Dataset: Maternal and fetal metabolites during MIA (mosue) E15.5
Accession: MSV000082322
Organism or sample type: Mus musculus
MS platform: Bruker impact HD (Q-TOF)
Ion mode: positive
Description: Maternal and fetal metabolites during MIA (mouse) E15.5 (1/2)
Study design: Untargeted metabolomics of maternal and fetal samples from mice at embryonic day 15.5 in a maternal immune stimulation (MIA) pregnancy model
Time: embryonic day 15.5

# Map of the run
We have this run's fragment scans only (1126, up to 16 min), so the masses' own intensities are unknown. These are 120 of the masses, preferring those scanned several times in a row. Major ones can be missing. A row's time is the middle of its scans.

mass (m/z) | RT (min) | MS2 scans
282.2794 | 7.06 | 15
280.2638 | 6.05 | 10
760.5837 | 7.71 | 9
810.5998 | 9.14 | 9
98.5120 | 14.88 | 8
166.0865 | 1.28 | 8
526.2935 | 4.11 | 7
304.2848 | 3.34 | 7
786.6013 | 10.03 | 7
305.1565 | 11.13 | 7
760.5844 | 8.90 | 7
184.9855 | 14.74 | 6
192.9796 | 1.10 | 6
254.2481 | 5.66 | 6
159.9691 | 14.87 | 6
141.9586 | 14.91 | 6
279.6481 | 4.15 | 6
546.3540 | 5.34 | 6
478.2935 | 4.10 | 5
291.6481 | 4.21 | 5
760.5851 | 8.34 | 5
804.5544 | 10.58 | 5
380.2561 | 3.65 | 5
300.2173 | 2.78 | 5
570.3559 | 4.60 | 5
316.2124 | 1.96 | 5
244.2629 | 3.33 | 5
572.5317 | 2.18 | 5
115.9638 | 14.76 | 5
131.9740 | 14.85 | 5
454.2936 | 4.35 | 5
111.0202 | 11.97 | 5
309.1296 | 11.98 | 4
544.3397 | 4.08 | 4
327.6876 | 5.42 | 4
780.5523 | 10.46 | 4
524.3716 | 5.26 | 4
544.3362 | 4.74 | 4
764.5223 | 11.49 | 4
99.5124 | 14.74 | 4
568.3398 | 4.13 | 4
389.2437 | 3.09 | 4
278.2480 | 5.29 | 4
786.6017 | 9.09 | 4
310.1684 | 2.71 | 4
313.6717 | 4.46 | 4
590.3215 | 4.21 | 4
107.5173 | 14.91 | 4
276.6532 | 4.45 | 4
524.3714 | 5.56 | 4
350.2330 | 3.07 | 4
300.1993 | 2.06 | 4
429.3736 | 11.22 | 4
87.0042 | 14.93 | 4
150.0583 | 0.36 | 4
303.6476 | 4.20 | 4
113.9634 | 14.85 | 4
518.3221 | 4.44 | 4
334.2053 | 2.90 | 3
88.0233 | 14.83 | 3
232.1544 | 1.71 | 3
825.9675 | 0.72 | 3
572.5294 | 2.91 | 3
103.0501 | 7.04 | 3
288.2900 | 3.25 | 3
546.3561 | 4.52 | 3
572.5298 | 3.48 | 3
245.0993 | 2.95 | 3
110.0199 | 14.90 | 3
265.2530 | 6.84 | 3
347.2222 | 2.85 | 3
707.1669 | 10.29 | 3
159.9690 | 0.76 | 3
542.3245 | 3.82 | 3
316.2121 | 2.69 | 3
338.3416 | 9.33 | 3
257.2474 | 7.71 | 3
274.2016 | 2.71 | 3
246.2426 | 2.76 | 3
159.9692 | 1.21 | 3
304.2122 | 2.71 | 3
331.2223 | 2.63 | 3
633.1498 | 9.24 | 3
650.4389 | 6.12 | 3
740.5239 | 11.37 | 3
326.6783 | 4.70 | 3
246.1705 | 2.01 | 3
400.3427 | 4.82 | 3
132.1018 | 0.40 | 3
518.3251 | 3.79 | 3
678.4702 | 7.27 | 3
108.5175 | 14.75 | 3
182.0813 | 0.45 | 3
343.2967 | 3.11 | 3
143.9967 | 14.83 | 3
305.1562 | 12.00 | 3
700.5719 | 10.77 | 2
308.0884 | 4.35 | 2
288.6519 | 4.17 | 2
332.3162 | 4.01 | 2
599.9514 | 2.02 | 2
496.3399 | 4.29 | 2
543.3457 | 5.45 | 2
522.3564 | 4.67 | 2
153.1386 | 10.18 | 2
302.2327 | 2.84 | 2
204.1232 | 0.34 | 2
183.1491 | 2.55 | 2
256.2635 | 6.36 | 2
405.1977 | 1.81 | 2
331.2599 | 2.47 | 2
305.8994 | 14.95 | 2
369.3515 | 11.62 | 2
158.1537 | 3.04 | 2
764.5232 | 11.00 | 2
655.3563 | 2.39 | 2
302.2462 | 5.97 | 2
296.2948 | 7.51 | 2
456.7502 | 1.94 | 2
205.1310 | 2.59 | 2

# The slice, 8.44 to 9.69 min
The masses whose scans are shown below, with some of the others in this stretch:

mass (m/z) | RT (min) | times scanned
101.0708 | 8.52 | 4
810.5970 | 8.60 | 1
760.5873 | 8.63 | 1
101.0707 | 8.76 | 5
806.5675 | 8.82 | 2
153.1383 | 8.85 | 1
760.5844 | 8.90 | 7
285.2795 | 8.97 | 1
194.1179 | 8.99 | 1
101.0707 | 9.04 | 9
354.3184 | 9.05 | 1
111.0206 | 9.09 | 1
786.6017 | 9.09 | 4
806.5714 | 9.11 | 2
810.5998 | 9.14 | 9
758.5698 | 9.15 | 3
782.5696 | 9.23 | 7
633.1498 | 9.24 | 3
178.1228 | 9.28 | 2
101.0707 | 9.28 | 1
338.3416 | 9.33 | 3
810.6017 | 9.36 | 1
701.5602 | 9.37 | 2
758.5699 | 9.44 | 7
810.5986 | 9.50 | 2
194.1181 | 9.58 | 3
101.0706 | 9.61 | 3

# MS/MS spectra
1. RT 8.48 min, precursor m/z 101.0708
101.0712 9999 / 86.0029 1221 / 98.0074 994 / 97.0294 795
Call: Tentative composition C4H9N2O+. A better scan would help confirm this.

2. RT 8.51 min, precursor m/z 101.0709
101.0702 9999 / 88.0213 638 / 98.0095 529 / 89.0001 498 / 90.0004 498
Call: C4H9N2O+; most likely C4H8N2O as [M+H]+. No structure assigned.

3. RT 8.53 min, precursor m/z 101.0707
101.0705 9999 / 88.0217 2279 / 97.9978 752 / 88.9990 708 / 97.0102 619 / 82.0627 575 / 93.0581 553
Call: Tentative composition C4H9N2O+.

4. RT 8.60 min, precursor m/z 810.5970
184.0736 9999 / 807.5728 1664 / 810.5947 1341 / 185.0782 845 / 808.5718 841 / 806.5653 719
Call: Lipid: PC 38:4 (C46H84NO8P, [M+H]+).
Annotated peaks: m/z 810.5947 C46H85NO8P+ (precursor); m/z 184.0736 C5H15NO4P+

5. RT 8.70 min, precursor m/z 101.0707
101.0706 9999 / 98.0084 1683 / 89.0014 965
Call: Tentative composition C4H9N2O+. A better scan would help confirm this.

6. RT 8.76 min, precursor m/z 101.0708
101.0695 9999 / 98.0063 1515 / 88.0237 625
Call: Tentative composition C4H9N2O+.

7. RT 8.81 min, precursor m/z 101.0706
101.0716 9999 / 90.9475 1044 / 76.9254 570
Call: Tentative composition C4H9N2O+. A better scan would help confirm this.

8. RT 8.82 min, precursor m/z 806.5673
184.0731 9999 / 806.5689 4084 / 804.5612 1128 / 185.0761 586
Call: C46H81NO8P+; most likely C46H80NO8P as [M+H]+. No structure assigned.
Annotated peaks: m/z 806.5689 C46H81NO8P+ (precursor); m/z 184.0731 C5H15NO4P+

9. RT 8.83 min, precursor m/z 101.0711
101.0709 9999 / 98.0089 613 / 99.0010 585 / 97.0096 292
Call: Tentative composition C4H9N2O+.

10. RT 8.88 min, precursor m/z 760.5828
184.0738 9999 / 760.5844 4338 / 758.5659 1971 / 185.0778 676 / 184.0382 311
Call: Level 3: PC 34:1 | C42H82NO8P | [M+H]+. Sum composition; the individual chains are not resolved.

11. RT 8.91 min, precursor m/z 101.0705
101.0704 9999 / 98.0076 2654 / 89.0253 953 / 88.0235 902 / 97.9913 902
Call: Tentative composition C4H9N2O+.

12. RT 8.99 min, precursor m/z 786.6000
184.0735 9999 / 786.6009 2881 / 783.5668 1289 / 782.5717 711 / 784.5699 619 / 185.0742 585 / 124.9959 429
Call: phosphatidylcholine; PC 36:2; C44H84NO8P; [M+H]+. Sum composition; the individual chains are not resolved.
Annotated peaks: m/z 786.6009 C44H85NO8P+ (precursor); m/z 184.0735 C5H15NO4P+

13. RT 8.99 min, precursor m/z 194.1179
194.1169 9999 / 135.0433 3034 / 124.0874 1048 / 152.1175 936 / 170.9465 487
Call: Ion formula C11H16NO2+; adduct and structure open.
Annotated peaks: m/z 194.1169 C11H16NO2+ (precursor); m/z 135.0433 C8H7O2+ loss of C3H9N

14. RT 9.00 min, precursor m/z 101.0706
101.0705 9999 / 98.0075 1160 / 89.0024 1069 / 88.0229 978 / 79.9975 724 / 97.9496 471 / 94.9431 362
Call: Tentative composition C4H9N2O+.

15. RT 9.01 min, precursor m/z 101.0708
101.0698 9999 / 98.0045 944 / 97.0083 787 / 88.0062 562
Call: Tentative composition C4H9N2O+.

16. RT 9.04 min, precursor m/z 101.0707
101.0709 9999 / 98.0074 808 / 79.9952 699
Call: Tentative composition C4H9N2O+. A better scan would help confirm this.

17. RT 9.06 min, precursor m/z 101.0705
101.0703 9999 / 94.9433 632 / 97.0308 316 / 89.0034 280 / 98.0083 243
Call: Tentative composition C4H9N2O+.

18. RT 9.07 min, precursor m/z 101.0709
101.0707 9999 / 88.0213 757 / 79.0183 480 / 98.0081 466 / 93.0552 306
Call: C4H9N2O+; most likely C4H8N2O as [M+H]+. No structure assigned.

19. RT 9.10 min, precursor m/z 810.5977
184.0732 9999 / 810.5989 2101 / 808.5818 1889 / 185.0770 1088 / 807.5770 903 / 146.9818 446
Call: C46H85NO8P+; most likely C46H84NO8P as [M+H]+. No structure assigned.
Annotated peaks: m/z 810.5989 C46H85NO8P+ (precursor); m/z 184.0732 C5H15NO4P+

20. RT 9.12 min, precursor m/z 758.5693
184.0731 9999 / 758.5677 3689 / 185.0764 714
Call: C42H81NO8P+; most likely C42H80NO8P as [M+H]+. No structure assigned. Likely class: Glycerophospholipids.
Annotated peaks: m/z 758.5677 C42H81NO8P+ (precursor); m/z 184.0731 C5H15NO4P+

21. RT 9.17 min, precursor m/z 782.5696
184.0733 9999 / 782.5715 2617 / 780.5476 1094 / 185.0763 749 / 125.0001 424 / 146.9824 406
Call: Tentative composition C44H81NO8P+.
Annotated peaks: m/z 782.5715 C44H81NO8P+ (precursor); m/z 184.0733 C5H15NO4P+; m/z 125.0001 C2H6O4P+

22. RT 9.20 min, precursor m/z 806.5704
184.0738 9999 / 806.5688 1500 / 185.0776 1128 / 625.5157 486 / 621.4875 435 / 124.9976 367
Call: C46H81NO8P+; most likely C46H80NO8P as [M+H]+. No structure assigned.
Annotated peaks: m/z 806.5688 C46H81NO8P+ (precursor); m/z 621.4875 C41H65O4+

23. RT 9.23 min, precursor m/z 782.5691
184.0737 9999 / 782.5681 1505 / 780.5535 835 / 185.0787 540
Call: Tentative composition C44H81NO8P+.

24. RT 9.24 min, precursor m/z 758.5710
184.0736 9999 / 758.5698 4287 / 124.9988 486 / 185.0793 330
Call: A weak lead: PC 34:2, C42H80NO8P, [M+H]+.
Annotated peaks: m/z 758.5698 C42H81NO8P+ (precursor); m/z 184.0736 C5H15NO4P+; m/z 124.9988 C2H6O4P+

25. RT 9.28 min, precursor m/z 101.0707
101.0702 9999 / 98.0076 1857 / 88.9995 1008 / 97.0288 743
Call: Tentative composition C4H9N2O+. A better scan would help confirm this.

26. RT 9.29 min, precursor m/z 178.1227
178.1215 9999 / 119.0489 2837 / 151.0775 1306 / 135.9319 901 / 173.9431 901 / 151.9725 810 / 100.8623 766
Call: Tentative composition C11H16NO+.

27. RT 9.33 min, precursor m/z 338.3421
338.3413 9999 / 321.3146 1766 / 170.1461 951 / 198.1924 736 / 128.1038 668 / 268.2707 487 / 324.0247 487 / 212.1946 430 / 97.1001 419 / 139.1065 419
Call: A weak lead: FA 22:1 amide, C22H43NO, [M+H]+.

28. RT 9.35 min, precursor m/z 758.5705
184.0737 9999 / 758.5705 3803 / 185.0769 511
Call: A weak lead: PC 34:2, C42H80NO8P, [M+H]+.

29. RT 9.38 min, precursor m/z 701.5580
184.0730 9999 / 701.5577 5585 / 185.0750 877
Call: Lipid: SM 34:2;O2 (C39H77N2O6P, [M+H]+).
Annotated peaks: m/z 701.5577 C39H78N2O6P+ (precursor); m/z 184.0730 C5H15NO4P+

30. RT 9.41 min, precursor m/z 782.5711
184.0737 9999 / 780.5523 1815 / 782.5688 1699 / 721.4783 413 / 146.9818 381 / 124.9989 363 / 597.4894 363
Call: Tentative composition C44H81NO8P+. Likely class: Glycerophospholipids.

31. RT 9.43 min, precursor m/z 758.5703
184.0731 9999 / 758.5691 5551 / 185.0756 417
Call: A weak lead: PC 34:2, C42H80NO8P, [M+H]+.
Annotated peaks: m/z 758.5691 C42H81NO8P+ (precursor); m/z 184.0731 C5H15NO4P+

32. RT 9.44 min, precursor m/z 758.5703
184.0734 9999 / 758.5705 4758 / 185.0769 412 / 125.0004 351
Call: A weak lead: PC 34:2, C42H80NO8P, [M+H]+.
Annotated peaks: m/z 758.5705 C42H81NO8P+ (precursor); m/z 184.0734 C5H15NO4P+

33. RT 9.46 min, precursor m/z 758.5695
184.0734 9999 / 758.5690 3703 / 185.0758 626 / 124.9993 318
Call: A weak lead: PC 34:2, C42H80NO8P, [M+H]+.
Annotated peaks: m/z 758.5690 C42H81NO8P+ (precursor); m/z 184.0734 C5H15NO4P+

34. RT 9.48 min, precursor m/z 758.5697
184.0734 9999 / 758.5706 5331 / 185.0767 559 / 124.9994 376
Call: A weak lead: PC 34:2, C42H80NO8P, [M+H]+.
Annotated peaks: m/z 758.5706 C42H81NO8P+ (precursor); m/z 184.0734 C5H15NO4P+

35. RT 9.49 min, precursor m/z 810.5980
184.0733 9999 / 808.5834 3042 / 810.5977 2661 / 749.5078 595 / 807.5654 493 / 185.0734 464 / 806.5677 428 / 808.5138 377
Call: C46H85NO8P+; most likely C46H84NO8P as [M+H]+. No structure assigned.
Annotated peaks: m/z 810.5977 C46H85NO8P+ (precursor); m/z 184.0733 C5H15NO4P+

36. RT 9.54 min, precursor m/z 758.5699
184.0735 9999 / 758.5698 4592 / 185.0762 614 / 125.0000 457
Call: A weak lead: PC 34:2, C42H80NO8P, [M+H]+.
Annotated peaks: m/z 758.5698 C42H81NO8P+ (precursor); m/z 184.0735 C5H15NO4P+; m/z 125.0000 C2H6O4P+

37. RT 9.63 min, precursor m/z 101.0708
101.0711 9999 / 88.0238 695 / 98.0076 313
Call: C4H9N2O+; most likely C4H8N2O as [M+H]+. No structure assigned.

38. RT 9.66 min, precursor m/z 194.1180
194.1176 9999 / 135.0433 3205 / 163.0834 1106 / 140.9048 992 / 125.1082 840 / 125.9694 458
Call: Tentative composition C11H16NO2+.

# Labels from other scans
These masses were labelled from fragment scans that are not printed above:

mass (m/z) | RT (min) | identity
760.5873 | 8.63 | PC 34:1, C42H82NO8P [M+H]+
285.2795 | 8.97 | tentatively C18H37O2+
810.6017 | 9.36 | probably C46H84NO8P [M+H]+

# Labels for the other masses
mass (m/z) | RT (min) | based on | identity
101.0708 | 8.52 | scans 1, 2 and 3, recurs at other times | probably C4H8N2O [M+H]+ (perhaps background, or a peak's tail)
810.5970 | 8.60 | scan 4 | PC 38:4, C46H84NO8P [M+H]+
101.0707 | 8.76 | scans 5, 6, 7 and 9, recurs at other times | tentatively C4H9N2O+ (perhaps background, or a peak's tail)
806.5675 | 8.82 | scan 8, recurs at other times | probably C46H80NO8P [M+H]+ (perhaps background, or a peak's tail)
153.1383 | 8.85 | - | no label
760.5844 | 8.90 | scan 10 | PC 34:1, C42H82NO8P [M+H]+
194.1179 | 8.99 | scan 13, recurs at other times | C11H16NO2+ (perhaps background, or a peak's tail)
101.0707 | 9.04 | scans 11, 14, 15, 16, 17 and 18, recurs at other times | probably C4H8N2O [M+H]+ (perhaps background, or a peak's tail)
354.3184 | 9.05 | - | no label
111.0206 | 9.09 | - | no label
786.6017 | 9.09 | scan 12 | PC 36:2, C44H84NO8P [M+H]+
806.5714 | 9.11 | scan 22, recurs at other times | probably C46H80NO8P [M+H]+ (perhaps background, or a peak's tail)
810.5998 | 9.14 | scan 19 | probably C46H84NO8P [M+H]+
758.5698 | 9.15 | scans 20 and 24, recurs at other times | tentatively PC 34:2, C42H80NO8P [M+H]+ (perhaps background, or a peak's tail)
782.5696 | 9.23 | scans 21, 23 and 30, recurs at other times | tentatively C44H81NO8P+ (perhaps background, or a peak's tail)
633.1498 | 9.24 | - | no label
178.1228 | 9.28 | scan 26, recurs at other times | tentatively C11H16NO+ (perhaps background, or a peak's tail)
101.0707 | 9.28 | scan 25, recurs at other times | tentatively C4H9N2O+ (perhaps background, or a peak's tail)
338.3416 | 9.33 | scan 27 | tentatively FA 22:1 amide, C22H43NO [M+H]+, usually a lab contaminant
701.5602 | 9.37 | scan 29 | SM 34:2;O2, C39H77N2O6P [M+H]+
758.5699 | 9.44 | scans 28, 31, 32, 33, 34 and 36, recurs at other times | tentatively PC 34:2, C42H80NO8P [M+H]+ (perhaps background, or a peak's tail)
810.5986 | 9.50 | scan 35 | probably C46H84NO8P [M+H]+
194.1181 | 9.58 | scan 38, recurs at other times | tentatively C11H16NO2+ (perhaps background, or a peak's tail)
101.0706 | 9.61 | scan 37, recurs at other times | probably C4H8N2O [M+H]+ (perhaps background, or a peak's tail)